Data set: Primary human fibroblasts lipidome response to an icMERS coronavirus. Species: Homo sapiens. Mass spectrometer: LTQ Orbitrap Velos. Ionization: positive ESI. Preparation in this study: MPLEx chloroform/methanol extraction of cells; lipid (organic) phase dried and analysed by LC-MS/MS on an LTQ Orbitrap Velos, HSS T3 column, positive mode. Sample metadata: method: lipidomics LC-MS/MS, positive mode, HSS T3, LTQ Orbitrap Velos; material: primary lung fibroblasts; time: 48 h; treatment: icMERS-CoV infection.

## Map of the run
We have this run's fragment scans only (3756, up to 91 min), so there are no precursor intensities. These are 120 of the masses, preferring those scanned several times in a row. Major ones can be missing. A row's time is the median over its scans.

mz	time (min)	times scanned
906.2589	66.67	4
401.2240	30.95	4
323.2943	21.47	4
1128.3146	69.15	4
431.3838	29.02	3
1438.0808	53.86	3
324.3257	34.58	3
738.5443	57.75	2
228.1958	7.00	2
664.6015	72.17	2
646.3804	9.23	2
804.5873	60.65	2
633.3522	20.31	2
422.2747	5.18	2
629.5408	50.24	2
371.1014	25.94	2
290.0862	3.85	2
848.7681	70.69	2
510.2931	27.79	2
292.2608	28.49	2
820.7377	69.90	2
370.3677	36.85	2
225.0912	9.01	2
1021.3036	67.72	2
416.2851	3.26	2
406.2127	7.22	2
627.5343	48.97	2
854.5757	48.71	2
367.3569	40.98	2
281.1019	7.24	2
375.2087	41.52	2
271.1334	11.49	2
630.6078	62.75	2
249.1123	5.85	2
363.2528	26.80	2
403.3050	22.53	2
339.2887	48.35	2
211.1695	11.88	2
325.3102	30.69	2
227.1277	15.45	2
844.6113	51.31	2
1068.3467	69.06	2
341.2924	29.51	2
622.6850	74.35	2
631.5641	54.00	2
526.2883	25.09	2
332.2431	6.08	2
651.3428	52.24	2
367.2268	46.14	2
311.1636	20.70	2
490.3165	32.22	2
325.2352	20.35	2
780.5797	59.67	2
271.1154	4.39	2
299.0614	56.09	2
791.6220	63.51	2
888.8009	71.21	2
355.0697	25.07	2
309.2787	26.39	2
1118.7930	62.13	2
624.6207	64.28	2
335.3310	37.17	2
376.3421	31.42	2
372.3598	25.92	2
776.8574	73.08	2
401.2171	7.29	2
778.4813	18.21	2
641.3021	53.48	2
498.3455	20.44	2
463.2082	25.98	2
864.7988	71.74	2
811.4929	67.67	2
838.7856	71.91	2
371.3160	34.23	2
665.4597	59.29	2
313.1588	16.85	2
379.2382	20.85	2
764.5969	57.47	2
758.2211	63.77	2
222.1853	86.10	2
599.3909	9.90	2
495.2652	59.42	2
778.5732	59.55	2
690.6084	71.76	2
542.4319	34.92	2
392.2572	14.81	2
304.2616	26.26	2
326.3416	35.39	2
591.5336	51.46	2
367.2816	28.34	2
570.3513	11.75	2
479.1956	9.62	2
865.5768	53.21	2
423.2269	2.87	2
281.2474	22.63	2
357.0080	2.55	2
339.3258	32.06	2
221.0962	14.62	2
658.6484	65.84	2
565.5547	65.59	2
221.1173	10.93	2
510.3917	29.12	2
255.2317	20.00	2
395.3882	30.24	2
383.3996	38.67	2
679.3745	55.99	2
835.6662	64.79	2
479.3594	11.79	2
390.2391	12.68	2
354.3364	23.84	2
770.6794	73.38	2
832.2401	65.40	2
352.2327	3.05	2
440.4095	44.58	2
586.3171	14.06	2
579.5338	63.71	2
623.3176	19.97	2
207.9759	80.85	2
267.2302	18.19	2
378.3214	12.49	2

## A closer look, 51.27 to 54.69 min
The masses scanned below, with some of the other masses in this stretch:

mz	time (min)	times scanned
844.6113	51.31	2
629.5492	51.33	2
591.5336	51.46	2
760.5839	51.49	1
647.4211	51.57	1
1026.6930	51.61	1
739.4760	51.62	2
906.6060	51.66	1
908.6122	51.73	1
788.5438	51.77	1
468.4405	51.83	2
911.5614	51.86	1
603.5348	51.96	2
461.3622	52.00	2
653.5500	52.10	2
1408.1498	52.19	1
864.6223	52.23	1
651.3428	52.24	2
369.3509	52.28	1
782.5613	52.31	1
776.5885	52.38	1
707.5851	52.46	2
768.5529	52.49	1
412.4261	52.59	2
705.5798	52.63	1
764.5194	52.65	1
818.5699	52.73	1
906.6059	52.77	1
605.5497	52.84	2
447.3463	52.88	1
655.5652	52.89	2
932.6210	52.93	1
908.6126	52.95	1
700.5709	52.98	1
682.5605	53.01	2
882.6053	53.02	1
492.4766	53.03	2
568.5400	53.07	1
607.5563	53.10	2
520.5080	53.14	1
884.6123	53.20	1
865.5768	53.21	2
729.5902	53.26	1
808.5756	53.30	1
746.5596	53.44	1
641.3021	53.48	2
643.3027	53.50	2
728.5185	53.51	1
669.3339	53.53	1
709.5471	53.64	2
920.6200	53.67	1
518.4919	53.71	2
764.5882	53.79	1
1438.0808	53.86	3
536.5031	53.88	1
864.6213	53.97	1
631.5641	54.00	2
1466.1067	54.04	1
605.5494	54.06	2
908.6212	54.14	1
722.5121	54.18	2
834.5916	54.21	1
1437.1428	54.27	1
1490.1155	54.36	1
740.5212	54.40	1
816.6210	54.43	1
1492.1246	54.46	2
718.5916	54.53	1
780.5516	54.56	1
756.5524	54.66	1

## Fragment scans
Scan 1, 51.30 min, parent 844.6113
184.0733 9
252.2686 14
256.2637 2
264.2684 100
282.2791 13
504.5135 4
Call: Likely the lipid Hex2Cer 34:1;O2 (C46H87NO13, [M+H-H2O]+). Estimated probability 0.77.
Peak formulas, by exact mass:
  m/z 282.2791 C18H36NO+
  m/z 264.2684 C18H34N+
  m/z 252.2686 C17H34N+

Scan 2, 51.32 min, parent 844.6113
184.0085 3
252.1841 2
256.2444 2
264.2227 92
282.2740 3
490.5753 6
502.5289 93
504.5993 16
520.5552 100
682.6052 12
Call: Composition C46H86NO12+; not identified further. A better scan would help confirm this.

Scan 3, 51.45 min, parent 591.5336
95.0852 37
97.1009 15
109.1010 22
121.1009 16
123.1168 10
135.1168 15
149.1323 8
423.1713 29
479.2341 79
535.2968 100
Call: Fragments with one fitting formula: 149.1323 C11H17+, 135.1168 C10H15+, 123.1168 C9H15+, 121.1009 C9H13+, 109.1010 C8H13+, 97.1009 C7H13+, 95.0852 C7H11+. No formula scored well. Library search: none.

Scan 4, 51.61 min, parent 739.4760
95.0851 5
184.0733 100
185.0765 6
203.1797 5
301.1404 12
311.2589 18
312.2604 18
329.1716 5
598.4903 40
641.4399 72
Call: Candidate ion formulas, none certain: C36H71N2O11S+, score 0.17. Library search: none.

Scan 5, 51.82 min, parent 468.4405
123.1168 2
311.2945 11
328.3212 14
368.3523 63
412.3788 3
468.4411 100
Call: [M+H]+ of C29H57NO3; a weak lead is CCCCCCCCCCCCCCCCCC(=O)OCCN1C(C)(C)CC(O)CC1(C)C or something close to it. Estimated probability 0.57. Likely class: Fatty Acyls.
Peak formulas, by exact mass:
  m/z 468.4411 C29H58NO3+ (precursor)
  m/z 412.3788 C25H50NO3+ (loss of C4H8)
  m/z 368.3523 C23H46NO2+
  m/z 328.3212 C20H42NO2+
  m/z 311.2945 C20H39O2+

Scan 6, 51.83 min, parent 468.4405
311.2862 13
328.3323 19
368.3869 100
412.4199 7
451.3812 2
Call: [M+H]+ of C29H57NO3; a weak lead is CCCCCCCCCCCCCCCCCC(=O)OCCN1C(C)(C)CC(O)CC1(C)C or something close to it. A better scan would help confirm this. Estimated probability 0.69.
Peak formulas, by exact mass:
  m/z 368.3869 C24H50NO+

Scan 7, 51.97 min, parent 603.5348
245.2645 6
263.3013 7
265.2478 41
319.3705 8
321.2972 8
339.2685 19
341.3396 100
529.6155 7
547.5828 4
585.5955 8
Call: Ion formula probably C39H71O4+.
Peak formulas, by exact mass:
  m/z 341.3396 C22H45O2+

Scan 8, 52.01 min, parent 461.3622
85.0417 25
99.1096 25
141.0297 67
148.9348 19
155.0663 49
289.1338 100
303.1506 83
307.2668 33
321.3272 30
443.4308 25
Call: Composition C29H49O4+; not identified further. A better scan would help confirm this. Much of the strong signal is not assigned to this ion.

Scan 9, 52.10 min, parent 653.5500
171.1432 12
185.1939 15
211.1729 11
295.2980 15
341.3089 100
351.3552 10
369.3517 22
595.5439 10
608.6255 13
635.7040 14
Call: Ion formula probably C43H73O4+. Much of the strong signal is not assigned to this ion.

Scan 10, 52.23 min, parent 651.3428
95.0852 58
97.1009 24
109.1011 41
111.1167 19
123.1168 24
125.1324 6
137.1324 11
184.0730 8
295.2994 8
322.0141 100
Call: Fragments with one fitting formula: 137.1324 C10H17+, 125.1324 C9H17+, 123.1168 C9H15+, 111.1167 C8H15+, 109.1011 C8H13+, 97.1009 C7H13+, 95.0852 C7H11+. No formula scored well. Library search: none.

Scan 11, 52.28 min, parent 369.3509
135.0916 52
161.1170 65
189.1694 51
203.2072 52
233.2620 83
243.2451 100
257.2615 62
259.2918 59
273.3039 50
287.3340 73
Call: Composition C27H45+; not identified further. A better scan would help confirm this. Much of the strong signal is not assigned to this ion.

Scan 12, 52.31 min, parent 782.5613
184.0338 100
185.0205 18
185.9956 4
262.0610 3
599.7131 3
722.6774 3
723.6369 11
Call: Ion formula probably C44H79NO8P+. The selected precursor is its M+2 isotope peak.

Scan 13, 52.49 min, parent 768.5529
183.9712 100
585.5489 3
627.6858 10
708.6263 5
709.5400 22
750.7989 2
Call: Ion formula probably C43H79NO8P+. Much of the strong signal is not assigned to this ion.

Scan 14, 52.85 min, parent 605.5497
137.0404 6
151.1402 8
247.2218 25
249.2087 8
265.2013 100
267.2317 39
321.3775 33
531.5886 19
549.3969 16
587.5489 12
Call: Ion formula probably C39H73O4+.

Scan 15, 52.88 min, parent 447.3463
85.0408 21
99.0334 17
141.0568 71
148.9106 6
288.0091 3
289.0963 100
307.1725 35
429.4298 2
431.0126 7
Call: Ion formula probably C28H47O4+. A better scan would help confirm this. Much of the strong signal is not assigned to this ion.

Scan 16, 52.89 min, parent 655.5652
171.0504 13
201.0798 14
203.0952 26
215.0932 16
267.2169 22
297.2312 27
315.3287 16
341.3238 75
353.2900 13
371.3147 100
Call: Composition C43H75O4+; not identified further. A better scan would help confirm this.

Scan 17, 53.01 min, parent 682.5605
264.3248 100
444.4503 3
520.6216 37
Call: Composition C40H76NO7+; not identified further. A better scan would help confirm this. Much of the strong signal is not assigned to this ion.

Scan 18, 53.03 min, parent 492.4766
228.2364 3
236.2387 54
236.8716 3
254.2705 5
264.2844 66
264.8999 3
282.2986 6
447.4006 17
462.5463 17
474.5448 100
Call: Composition C32H62NO2+; not identified further. A better scan would help confirm this. Much of the strong signal is not assigned to this ion.

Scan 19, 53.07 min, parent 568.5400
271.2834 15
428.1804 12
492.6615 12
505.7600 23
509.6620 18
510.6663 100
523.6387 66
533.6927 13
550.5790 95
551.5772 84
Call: Likely inorganic or metal-containing ion. Estimated probability 0.65.

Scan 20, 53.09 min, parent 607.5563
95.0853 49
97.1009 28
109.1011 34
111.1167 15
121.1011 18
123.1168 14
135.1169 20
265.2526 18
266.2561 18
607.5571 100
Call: Ion formula probably C39H73O4+. The selected precursor is its M+2 isotope peak. Estimated probability 0.61.

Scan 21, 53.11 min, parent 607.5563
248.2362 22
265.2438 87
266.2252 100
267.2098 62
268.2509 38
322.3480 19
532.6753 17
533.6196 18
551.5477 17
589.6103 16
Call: Ion formula probably C39H73O4+. The selected precursor is its M+2 isotope peak.

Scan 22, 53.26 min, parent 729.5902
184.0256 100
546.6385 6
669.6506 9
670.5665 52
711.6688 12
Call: Ion formula probably C41H82N2O6P+. A better scan would help confirm this.

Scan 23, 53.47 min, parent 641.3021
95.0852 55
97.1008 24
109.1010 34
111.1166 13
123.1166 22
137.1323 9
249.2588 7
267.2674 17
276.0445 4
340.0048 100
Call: Fragments with one fitting formula: 137.1323 C10H17+, 123.1166 C9H15+, 111.1166 C8H15+, 109.1010 C8H13+, 97.1008 C7H13+, 95.0852 C7H11+. No formula scored well. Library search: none.

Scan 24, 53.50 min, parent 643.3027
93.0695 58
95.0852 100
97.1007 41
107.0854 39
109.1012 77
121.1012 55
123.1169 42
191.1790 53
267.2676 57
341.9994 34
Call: Fragments with one fitting formula: 123.1169 C9H15+, 121.1012 C9H13+, 109.1012 C8H13+, 107.0854 C8H11+, 97.1007 C7H13+, 95.0852 C7H11+, 93.0695 C7H9+. Candidate ion formulas, none certain: C25H47N4O15+, score 0.14. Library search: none.

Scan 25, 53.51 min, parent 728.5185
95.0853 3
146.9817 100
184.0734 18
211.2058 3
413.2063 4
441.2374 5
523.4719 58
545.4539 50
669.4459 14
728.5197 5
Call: Likely formula C38H76NO8P ([M+Na]+, ion C38H76NNaO8P+). Estimated probability 0.90. Likely class: Glycerophospholipids.
Peak formulas, by exact mass:
  m/z 728.5197 C38H76NNaO8P+ (precursor)
  m/z 669.4459 C35H67NaO8P+ (loss of C3H9N)
  m/z 441.2374 C21H39NaO6P+
  m/z 146.9817 C2H5NaO4P+

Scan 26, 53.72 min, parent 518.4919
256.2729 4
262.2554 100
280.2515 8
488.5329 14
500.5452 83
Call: Composition C34H64NO2+; not identified further. A better scan would help confirm this.

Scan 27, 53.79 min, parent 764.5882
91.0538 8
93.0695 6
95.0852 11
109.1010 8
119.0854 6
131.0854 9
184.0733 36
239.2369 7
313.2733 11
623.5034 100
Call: Fragments with one fitting formula: 131.0854 C10H11+, 119.0854 C9H11+, 109.1010 C8H13+, 95.0852 C7H11+, 93.0695 C7H9+, 91.0538 C7H7+. No formula scored well. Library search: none.

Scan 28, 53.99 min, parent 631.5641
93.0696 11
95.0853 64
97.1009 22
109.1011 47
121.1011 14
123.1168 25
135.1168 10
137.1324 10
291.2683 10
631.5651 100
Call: Likely formula C41H76O5 ([M+H-H2O]+, ion C41H75O4+). Estimated probability 0.88.
Peak formulas, by exact mass:
  m/z 631.5651 C41H75O4+ (precursor)
  m/z 291.2683 C20H35O+
  m/z 137.1324 C10H17+
  m/z 135.1168 C10H15+
  m/z 123.1168 C9H15+
  m/z 121.1011 C9H13+
  m/z 109.1011 C8H13+
  m/z 97.1009 C7H13+
  m/z 95.0853 C7H11+
  m/z 93.0696 C7H9+

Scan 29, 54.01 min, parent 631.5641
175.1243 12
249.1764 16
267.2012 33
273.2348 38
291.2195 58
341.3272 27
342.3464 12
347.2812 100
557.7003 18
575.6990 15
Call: Composition C41H75O4+; not identified further. A better scan would help confirm this.

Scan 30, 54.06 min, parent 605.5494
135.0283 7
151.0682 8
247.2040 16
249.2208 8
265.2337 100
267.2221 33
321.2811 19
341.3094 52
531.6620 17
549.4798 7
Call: Ion formula probably C39H73O4+. A better scan would help confirm this.

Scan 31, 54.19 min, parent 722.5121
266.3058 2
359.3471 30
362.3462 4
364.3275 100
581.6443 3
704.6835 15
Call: Ion formula probably C41H73NO7P+. A better scan would help confirm this.

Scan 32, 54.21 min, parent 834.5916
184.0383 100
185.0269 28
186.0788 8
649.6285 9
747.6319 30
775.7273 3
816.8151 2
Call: Ion formula probably C48H83NO8P+. The selected precursor is its M+2 isotope peak. Estimated probability 0.51.

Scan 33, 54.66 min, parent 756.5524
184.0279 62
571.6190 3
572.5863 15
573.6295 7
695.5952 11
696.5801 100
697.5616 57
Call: Ion formula probably C42H79NO8P+. A better scan would help confirm this.

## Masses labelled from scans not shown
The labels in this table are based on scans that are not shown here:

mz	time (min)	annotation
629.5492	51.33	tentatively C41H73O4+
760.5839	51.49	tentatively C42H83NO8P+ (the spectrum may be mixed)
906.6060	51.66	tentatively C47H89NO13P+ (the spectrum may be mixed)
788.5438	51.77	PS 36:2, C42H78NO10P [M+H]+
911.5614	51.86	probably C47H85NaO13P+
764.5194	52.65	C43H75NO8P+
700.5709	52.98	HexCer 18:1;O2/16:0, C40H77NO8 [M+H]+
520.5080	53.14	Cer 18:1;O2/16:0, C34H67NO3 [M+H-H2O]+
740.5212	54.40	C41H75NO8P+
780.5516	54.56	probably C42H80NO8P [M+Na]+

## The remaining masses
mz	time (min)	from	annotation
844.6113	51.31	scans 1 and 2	likely Hex2Cer 34:1;O2, C46H87NO13 [M+H-H2O]+
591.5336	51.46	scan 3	unassigned
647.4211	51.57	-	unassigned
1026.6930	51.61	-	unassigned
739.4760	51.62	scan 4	unassigned
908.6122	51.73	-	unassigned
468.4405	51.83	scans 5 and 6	tentatively CCCCCCCCCCCCCCCCCC(=O)OCCN1C(C)(C)CC(O)CC1(C)C or an isomer, C29H57NO3 [M+H]+, usually a lab contaminant
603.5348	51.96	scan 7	tentatively C39H71O4+
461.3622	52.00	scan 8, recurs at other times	probably C29H49O4+ (the spectrum may be mixed) (perhaps background, or a peak's tail)
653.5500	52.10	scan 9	tentatively C43H73O4+ (the spectrum may be mixed)
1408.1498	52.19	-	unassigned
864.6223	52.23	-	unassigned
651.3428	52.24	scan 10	unassigned
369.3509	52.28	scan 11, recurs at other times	probably C27H45+ (the spectrum may be mixed) (perhaps background, or a peak's tail)
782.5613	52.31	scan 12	perhaps an isotope peak of C44H79NO8P+
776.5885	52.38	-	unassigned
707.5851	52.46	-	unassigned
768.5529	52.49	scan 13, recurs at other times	tentatively C43H79NO8P+ (the spectrum may be mixed) (perhaps background, or a peak's tail)
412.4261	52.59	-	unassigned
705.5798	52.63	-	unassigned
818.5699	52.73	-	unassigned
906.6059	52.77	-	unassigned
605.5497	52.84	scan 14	tentatively C39H73O4+
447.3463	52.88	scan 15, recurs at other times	tentatively C28H47O4+ (the spectrum may be mixed) (perhaps background, or a peak's tail)
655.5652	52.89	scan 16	probably C43H75O4+
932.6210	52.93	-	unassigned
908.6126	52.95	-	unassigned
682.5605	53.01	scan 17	probably C40H76NO7+ (the spectrum may be mixed)
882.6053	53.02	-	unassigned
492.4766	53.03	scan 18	probably C32H62NO2+ (the spectrum may be mixed)
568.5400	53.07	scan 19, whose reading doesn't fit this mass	unassigned
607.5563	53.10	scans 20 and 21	perhaps an isotope peak of C39H73O4+
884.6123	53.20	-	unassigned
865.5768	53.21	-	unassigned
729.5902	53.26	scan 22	tentatively C41H82N2O6P+
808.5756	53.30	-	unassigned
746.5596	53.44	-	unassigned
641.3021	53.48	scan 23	unassigned
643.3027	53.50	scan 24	unassigned
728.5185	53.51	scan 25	probably C38H76NO8P [M+Na]+
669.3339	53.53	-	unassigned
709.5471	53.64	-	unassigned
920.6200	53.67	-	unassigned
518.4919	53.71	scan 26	probably C34H64NO2+
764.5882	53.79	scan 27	unassigned
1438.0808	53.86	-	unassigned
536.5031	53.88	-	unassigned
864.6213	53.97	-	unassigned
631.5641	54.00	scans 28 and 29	probably C41H76O5 [M+H-H2O]+
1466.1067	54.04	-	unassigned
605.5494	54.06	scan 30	tentatively C39H73O4+
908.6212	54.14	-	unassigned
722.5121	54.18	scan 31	tentatively C41H73NO7P+
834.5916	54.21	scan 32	perhaps an isotope peak of C48H83NO8P+
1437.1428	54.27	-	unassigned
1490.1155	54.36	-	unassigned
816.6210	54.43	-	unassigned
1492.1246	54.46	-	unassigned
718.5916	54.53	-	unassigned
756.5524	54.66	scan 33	tentatively C42H79NO8P+